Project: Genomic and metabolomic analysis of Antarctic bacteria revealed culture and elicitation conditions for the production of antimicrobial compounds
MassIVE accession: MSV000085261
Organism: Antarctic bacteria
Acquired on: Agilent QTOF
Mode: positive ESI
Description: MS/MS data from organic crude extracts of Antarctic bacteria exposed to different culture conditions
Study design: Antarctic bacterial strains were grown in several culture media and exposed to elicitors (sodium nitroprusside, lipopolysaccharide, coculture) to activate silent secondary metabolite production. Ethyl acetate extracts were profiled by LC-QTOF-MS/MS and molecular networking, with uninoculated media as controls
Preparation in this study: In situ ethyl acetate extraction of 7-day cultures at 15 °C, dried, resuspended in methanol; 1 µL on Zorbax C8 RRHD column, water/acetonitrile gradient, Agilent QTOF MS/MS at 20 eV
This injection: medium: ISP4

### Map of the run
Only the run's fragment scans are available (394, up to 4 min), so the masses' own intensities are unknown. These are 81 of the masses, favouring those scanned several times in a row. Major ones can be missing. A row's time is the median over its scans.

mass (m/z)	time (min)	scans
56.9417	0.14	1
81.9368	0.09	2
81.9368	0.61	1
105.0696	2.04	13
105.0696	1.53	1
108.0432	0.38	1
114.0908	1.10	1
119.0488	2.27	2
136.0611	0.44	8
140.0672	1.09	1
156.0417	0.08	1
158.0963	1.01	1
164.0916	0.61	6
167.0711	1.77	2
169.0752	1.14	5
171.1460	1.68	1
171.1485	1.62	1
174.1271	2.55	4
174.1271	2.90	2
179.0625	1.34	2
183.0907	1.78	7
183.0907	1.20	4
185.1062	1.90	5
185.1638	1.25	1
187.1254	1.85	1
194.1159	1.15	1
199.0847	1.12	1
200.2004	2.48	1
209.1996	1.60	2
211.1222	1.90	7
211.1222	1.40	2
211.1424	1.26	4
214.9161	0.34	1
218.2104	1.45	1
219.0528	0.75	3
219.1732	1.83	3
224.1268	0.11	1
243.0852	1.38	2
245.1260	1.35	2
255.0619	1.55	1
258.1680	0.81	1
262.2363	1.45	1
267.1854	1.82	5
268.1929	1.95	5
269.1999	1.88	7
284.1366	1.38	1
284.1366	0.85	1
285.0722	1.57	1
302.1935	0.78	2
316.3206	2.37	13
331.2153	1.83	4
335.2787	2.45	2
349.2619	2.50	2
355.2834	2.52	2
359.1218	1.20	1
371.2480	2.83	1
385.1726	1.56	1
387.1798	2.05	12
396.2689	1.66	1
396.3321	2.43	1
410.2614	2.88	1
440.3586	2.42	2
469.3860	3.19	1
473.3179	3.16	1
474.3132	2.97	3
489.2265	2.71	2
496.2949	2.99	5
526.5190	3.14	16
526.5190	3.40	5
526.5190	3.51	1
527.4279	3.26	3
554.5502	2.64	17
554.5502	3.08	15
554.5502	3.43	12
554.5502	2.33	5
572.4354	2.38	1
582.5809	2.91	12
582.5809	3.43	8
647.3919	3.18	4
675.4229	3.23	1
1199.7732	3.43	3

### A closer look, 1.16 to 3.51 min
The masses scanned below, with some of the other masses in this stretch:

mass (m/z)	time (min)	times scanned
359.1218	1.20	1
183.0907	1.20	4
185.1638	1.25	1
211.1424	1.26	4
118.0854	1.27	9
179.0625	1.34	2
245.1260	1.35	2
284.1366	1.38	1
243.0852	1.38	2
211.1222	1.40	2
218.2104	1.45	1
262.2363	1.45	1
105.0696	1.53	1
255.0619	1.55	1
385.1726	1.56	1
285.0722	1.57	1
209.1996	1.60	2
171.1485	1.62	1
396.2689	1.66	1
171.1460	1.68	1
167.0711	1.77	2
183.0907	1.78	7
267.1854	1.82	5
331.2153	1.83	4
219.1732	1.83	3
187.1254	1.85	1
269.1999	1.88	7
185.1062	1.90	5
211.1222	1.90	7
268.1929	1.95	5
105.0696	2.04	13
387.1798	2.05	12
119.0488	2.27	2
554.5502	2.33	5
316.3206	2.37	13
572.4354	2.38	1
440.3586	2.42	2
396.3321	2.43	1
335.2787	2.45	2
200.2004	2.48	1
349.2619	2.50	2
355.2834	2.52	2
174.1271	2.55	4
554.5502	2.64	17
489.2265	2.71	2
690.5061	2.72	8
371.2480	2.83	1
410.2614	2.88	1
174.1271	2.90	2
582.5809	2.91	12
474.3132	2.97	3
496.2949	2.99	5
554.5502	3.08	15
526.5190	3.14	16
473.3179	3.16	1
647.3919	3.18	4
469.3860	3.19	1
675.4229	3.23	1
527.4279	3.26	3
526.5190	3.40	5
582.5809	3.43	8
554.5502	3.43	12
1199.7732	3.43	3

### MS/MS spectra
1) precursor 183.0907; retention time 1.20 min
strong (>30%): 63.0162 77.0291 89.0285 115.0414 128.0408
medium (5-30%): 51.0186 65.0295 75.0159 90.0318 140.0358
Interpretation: Tentative composition C12H11N2+. A better scan would help confirm this. Some main peaks are unassigned, so the spectrum may be mixed.

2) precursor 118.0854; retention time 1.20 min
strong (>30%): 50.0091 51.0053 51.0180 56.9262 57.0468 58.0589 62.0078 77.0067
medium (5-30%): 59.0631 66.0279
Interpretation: The ion is C5H12NO2+. A better scan would help confirm this. Some main peaks are unassigned, so the spectrum may be mixed.

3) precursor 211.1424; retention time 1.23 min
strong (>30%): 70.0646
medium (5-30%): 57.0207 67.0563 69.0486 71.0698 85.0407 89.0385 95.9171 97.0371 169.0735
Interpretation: Tentative composition C11H19N2O2+.
Possible structures for C11H18N2O2 [M+H]+ (probability): Cyclo(proline-leucine), CC(C)CC1NC(=O)C2CCCN2C1=O (13%); none of these (87%)
Peak formulas, by exact mass: 70.0646 C4H8N+; 85.0407 C3H5N2O+; 89.0385 C7H5+

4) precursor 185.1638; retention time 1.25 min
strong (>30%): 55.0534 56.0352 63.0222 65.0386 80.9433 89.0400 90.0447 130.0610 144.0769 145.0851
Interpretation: Tentative composition C10H21N2O+. A better scan would help confirm this.
Peak formulas, by exact mass: 55.0534 C4H7+; 63.0222 C5H3+; 65.0386 C5H5+

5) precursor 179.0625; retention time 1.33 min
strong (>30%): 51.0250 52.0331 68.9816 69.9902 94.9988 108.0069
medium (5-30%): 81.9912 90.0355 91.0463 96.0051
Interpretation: The ion is C9H11N2S+. A better scan would help confirm this. Some main peaks are unassigned, so the spectrum may be mixed.

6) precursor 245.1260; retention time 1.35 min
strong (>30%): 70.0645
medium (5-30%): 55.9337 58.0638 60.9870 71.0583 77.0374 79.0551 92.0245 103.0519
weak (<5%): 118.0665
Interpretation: Tentatively cyclo(L-Phe-D-Pro), O=C1NC(Cc2ccccc2)C(=O)N2CCCC12 or a related isomer (C14H16N2O2, [M+H]+).
Peak formulas, by exact mass: 58.0638 C3H8N+; 70.0645 C4H8N+; 77.0374 C6H5+; 79.0551 C6H7+

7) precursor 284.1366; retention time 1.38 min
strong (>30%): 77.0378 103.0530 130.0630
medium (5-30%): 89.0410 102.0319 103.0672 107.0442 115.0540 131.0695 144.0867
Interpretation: Likely cyclo(L-Trp-L-Pro), O=C1NC(Cc2c[nH]c3ccccc23)C(=O)N2CCCC12 or a close isomer (C16H17N3O2, [M+H]+).
Peak formulas, by exact mass: 77.0378 C6H5+; 102.0319 C7H4N+; 103.0530 C8H7+; 115.0540 C9H7+; 130.0630 C9H8N+

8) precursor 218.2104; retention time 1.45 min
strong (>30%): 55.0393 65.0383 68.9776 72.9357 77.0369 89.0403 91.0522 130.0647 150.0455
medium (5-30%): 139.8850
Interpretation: Tentative composition C12H28NO2+. A better scan would help confirm this. Some main peaks are unassigned, so the spectrum may be mixed.

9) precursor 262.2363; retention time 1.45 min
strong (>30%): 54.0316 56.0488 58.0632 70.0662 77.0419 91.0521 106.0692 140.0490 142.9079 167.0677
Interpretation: Tentative composition C14H32NO3+. A better scan would help confirm this. Some main peaks are unassigned, so the spectrum may be mixed.

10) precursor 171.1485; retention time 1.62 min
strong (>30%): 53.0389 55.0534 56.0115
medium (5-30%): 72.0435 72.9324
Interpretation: C9H19N2O+; most likely C9H18N2O as [M+H]+. No structure assigned.
Possible structures for C9H18N2O [M+H]+ (probability): 3-Cyclohexyl-1,1-dimethylurea, CN(C)C(=O)NC1CCCCC1 (14%); none of these (86%)
Peak formulas, by exact mass: 53.0389 C4H5+; 55.0534 C4H7+; 56.0115 C2H2NO+; 72.0435 C3H6NO+ loss of C6H13N

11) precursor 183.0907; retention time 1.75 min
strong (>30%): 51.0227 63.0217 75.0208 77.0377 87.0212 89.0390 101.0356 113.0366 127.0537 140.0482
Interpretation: C12H11N2+; most likely C12H10N2 as [M+H]+. No structure assigned.
Possible structures for C12H10N2 [M+H]+ (probability): 5,10-dihydrophenazine, c1ccc2c(c1)Nc1ccccc1N2 (7%); 9H-carbazol-3-amine, Nc1ccc2[nH]c3ccccc3c2c1 (5%); none of these (88%)
Peak formulas, by exact mass: 51.0227 C4H3+; 63.0217 C5H3+; 77.0377 C6H5+; 89.0390 C7H5+ loss of C5H6N2; 113.0366 C9H5+ loss of C3H6N2; 127.0537 C10H7+ loss of C2H4N2; 140.0482 C10H6N+ loss of C2H5N

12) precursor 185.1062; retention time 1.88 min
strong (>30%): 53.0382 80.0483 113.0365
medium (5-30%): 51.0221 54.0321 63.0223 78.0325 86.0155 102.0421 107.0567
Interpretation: C12H13N2+; most likely C12H12N2 as [M+H]+. No structure assigned.
Peak formulas, by exact mass: 51.0221 C4H3+; 53.0382 C4H5+; 54.0321 C3H4N+; 63.0223 C5H3+; 78.0325 C5H4N+; 80.0483 C5H6N+

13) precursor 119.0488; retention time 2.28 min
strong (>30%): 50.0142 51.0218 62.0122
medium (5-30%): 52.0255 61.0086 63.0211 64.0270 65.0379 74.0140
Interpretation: C8H7O+; most likely C8H6O as [M+H]+. No structure assigned.
Peak formulas, by exact mass: 51.0218 C4H3+ loss of C4H4O; 63.0211 C5H3+ loss of C3H4O; 65.0379 C5H5+ loss of C3H2O

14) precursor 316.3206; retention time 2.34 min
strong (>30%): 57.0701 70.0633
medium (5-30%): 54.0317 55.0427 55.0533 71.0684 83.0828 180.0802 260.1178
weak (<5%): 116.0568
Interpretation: The ion is C19H42NO2+.
Peak formulas, by exact mass: 55.0533 C4H7+; 57.0701 C4H9+; 70.0633 C4H8N+

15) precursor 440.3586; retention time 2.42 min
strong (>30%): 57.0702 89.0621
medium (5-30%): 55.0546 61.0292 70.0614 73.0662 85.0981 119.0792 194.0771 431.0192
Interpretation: Tentatively CCCCCCCCCCOCCOCCOCCOCCOCCOCCO or a related isomer (C22H46O7, [M+NH4]+). A better scan would help confirm this.
Peak formulas, by exact mass: 55.0546 C4H7+; 57.0702 C4H9+; 61.0292 C2H5O2+; 73.0662 C4H9O+

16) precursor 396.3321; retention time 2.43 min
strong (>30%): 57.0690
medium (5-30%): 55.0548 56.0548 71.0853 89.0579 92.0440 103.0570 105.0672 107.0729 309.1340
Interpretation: Tentative composition C20H46NO6+.
Possible structures for C20H42O6 [M+NH4]+ (probability): 2-[2-[2-[2-(2-decoxyethoxy)ethoxy]ethoxy]ethoxy]ethanol, CCCCCCCCCCOCCOCCOCCOCCOCCO (16%); CCCCC(CC)CCCOCCOCCOCCOCCOCCO (6%); CCCCCCC(C)CCOCCOCCOCCOCCOCCO (4%); none of these (74%)
Peak formulas, by exact mass: 55.0548 C4H7+; 57.0690 C4H9+; 71.0853 C5H11+; 89.0579 C4H9O2+

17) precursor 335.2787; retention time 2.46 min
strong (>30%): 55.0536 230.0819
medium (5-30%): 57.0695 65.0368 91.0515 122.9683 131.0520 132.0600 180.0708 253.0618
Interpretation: C18H39O5+; most likely C18H38O5 as [M+H]+. No structure assigned. A better scan would help confirm this.
Possible structures for C18H38O5 [M+H]+ (probability): 2-[2-[2-(2-decoxyethoxy)ethoxy]ethoxy]ethanol, CCCCCCCCCCOCCOCCOCCOCCO (31%); 2-[2-(2-dodecylperoxyethoxy)ethoxy]ethanol, CCCCCCCCCCCCOOCCOCCOCCO (3%); none of these (66%)
Peak formulas, by exact mass: 55.0536 C4H7+; 57.0695 C4H9+; 65.0368 C5H5+

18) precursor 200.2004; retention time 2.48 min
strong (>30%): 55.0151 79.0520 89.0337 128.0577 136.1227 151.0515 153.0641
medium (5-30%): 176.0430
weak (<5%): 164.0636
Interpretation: Tentative composition C12H26NO+. Some main peaks are unassigned, so the spectrum may be mixed.

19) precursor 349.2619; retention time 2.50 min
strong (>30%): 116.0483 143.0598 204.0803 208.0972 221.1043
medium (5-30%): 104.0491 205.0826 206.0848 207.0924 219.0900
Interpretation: C24H33N2+; most likely C24H32N2 as [M+H]+. No structure assigned.

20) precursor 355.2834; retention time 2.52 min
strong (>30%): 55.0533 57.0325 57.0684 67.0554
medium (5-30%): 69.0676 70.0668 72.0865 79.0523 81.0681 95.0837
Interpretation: The ion is C21H39O4+.
Peak formulas, by exact mass: 55.0533 C4H7+; 57.0325 C3H5O+; 57.0684 C4H9+; 67.0554 C5H7+; 79.0523 C6H7+; 81.0681 C6H9+; 95.0837 C7H11+

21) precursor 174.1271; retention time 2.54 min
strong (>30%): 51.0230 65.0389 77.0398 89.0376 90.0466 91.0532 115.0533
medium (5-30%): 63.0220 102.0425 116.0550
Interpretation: [M+H]+ of C12H15N. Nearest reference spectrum 2,2,4-Trimethyl-1,2-dihydroquinoline, CC1=CC(C)(C)Nc2ccccc21; the fit is partial, so an isomer is as likely. Class: Quinolines and derivatives.
Peak formulas, by exact mass: 51.0230 C4H3+; 63.0220 C5H3+; 65.0389 C5H5+; 77.0398 C6H5+ loss of C6H11N; 89.0376 C7H5+ loss of C5H11N; 91.0532 C7H7+ loss of C5H9N; 115.0533 C9H7+ loss of C3H9N

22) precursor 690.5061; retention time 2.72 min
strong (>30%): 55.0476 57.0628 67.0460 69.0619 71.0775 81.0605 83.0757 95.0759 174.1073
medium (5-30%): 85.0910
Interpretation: Tentative composition C37H73NO8P+. Some main peaks are unassigned, so the spectrum may be mixed.

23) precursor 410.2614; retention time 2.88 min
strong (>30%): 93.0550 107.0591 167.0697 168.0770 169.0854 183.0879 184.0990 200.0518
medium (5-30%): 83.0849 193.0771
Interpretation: Tentative composition C25H36N3S+. Some main peaks are unassigned, so the spectrum may be mixed.

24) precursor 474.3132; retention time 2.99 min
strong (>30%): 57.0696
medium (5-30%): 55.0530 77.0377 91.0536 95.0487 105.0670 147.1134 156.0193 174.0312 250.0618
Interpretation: Tentative composition C28H45NO3P+. Class: Benzene and substituted derivatives.
Possible structures for C28H44NO3P [M+H]+ (probability): CC(C)(C)c1ccc(OP(N)(=O)Oc2ccc(C(C)(C)C)cc2C(C)(C)C)c(C(C)(C)C)c1 (in silico) (15%); none of these (85%)
Peak formulas, by exact mass: 55.0530 C4H7+; 57.0696 C4H9+; 77.0377 C6H5+; 91.0536 C7H7+; 174.0312 C6H9NO3P+

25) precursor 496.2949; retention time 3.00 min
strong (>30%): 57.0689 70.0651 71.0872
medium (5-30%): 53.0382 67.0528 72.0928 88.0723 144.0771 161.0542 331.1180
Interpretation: Tentative composition C28H44NNaO3P+. This ion alone may not settle the call.
Peak formulas, by exact mass: 53.0382 C4H5+; 57.0689 C4H9+; 70.0651 C4H8N+; 144.0771 C8H11NNa+

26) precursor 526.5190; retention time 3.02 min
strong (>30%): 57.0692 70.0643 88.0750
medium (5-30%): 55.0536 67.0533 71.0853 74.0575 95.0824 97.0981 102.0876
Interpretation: The ion is C33H68NO3+.
Peak formulas, by exact mass: 55.0536 C4H7+; 57.0692 C4H9+; 67.0533 C5H7+; 71.0853 C5H11+

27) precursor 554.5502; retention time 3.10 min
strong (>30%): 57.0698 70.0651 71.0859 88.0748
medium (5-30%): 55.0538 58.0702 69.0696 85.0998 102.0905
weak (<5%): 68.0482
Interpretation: Tentative composition C35H72NO3+.
Peak formulas, by exact mass: 55.0538 C4H7+; 57.0698 C4H9+; 69.0696 C5H9+; 71.0859 C5H11+; 85.0998 C6H13+

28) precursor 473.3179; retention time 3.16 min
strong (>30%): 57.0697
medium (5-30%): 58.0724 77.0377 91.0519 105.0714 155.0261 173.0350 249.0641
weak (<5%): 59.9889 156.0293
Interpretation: The ion is C29H46O3P+. Class: Benzene and substituted derivatives.
Peak formulas, by exact mass: 57.0697 C4H9+; 77.0377 C6H5+; 173.0350 C7H10O3P+; 249.0641 C13H14O3P+

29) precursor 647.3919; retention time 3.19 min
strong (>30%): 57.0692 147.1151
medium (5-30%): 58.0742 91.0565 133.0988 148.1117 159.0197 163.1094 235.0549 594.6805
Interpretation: Small ions: 148.1117 C10H14N+, 57.0692 C4H9+.

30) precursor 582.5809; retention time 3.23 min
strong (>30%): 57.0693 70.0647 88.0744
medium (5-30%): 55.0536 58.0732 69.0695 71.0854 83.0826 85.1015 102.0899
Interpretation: Tentative formulas, best first: C37H76NO3+, score 0.75. If right, neutral C37H75NO3, [M+H]+. Assuming C37H76NO3+: peaks explained: 102.0899 C5H12NO+, 88.0744 C4H10NO+, 85.1015 C6H13+, 71.0854 C5H11+, 70.0647 C4H8N+, 69.0695 C5H9+, 57.0693 C4H9+, 55.0536 C4H7+.

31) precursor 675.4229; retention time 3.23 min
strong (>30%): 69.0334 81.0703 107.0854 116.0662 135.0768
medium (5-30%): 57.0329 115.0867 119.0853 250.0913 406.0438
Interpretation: Small ions: 119.0853 C9H11+, 115.0867 C5H11N2O+, 107.0854 C8H11+, 81.0703 C6H9+, 57.0329 C3H5O+.

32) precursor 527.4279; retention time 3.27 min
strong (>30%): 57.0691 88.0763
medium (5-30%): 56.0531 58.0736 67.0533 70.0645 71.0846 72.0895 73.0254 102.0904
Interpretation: Small ions: 88.0763 C4H10NO+, 71.0846 C5H11+, 70.0645 C4H8N+, 57.0691 C4H9+.

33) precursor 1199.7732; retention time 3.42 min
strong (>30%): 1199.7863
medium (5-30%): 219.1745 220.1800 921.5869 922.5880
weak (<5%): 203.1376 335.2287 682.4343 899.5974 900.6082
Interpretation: Best structure, with high confidence: Antioxidant 1010, CC(C)(C)c1cc(CCC(=O)OCC(COC(=O)CCc2cc(C(C)(C)C)c(O)c(C(C)(C)C)c2)(COC(=O)CCc2cc(C(C)(C)C)c(O)c(C(C)(C)C)c2)COC(=O)CCc2cc(C(C)(C)C)c(O)c(C(C)(C)C)c2)cc(C(C)(C)C)c1O (C73H108O12, [M+Na]+).
Possible structures for C73H108O12 [M+Na]+ (probability): Antioxidant 1010, CC(C)(C)c1cc(CCC(=O)OCC(COC(=O)CCc2cc(C(C)(C)C)c(O)c(C(C)(C)C)c2)(COC(=O)CCc2cc(C(C)(C)C)c(O)c(C(C)(C)C)c2)COC(=O)CCc2cc(C(C)(C)C)c(O)c(C(C)(C)C)c2)cc(C(C)(C)C)c1O (90%); none of these (10%)
Peak formulas, by exact mass: 219.1745 C15H23O+ (*Cc1cc(C(C)(C)C)c(O)c(C(C)(C)C)c1)

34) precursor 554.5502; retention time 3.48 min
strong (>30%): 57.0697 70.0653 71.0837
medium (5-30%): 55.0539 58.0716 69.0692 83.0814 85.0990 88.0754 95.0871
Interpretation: Tentative composition C35H72NO3+.
Peak formulas, by exact mass: 55.0539 C4H7+; 57.0697 C4H9+; 69.0692 C5H9+; 71.0837 C5H11+

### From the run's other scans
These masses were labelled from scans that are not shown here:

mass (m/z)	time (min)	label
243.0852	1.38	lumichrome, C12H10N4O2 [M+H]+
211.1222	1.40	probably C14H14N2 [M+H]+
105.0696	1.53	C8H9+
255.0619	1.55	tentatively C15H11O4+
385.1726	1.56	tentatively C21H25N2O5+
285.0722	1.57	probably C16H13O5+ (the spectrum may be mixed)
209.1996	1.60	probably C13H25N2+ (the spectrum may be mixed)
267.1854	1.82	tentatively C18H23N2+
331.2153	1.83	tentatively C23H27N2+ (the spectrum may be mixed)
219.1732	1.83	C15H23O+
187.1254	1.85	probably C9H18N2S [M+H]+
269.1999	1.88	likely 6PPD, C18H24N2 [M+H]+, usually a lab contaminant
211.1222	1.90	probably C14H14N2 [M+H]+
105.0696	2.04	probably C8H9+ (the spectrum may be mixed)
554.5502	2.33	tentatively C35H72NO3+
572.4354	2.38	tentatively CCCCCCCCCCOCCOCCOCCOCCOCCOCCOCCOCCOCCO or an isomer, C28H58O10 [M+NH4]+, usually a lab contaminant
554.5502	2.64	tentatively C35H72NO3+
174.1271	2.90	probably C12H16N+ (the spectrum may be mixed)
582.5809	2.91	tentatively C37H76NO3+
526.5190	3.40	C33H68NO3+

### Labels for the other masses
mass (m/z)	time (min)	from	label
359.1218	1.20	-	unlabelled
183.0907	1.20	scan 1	tentatively C12H11N2+ (the spectrum may be mixed)
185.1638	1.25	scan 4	tentatively C10H21N2O+
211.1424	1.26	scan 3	tentatively C11H19N2O2+
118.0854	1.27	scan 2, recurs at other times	probably C5H12NO2+ (the spectrum may be mixed) (perhaps background, or a peak's tail)
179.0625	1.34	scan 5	probably C9H11N2S+ (the spectrum may be mixed)
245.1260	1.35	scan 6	tentatively cyclo(L-Phe-D-Pro) or an isomer, C14H16N2O2 [M+H]+
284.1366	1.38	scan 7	likely cyclo(L-Trp-L-Pro) or an isomer, C16H17N3O2 [M+H]+
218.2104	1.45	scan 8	tentatively C12H28NO2+ (the spectrum may be mixed)
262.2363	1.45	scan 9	tentatively C14H32NO3+ (the spectrum may be mixed)
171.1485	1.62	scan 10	probably C9H18N2O [M+H]+
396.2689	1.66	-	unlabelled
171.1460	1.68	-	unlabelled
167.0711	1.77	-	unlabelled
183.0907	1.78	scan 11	probably C12H10N2 [M+H]+
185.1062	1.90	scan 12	probably C12H12N2 [M+H]+
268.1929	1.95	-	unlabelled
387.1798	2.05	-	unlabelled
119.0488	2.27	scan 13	probably C8H6O [M+H]+
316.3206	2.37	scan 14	C19H42NO2+
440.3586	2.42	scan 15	tentatively CCCCCCCCCCOCCOCCOCCOCCOCCOCCO or an isomer, C22H46O7 [M+NH4]+, usually a lab contaminant
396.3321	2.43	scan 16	tentatively C20H46NO6+
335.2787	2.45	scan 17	probably C18H38O5 [M+H]+
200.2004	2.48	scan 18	tentatively C12H26NO+ (the spectrum may be mixed)
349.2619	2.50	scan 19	probably C24H32N2 [M+H]+
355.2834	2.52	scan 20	C21H39O4+
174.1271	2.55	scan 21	tentatively 2,2,4-Trimethyl-1,2-dihydroquinoline or an isomer, C12H15N [M+H]+, usually a lab contaminant
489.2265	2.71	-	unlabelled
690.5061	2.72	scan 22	tentatively C37H73NO8P+ (the spectrum may be mixed)
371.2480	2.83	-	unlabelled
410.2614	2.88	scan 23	tentatively C25H36N3S+ (the spectrum may be mixed)
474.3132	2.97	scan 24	tentatively C28H45NO3P+
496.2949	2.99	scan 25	tentatively C28H44NNaO3P+
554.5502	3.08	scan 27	tentatively C35H72NO3+
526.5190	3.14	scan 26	C33H68NO3+
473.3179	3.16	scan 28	C29H46O3P+
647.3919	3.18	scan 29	unlabelled
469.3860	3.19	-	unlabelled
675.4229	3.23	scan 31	unlabelled
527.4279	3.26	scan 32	unlabelled
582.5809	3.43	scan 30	unlabelled
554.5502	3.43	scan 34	tentatively C35H72NO3+
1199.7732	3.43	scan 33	Antioxidant 1010, C73H108O12 [M+Na]+, usually a lab contaminant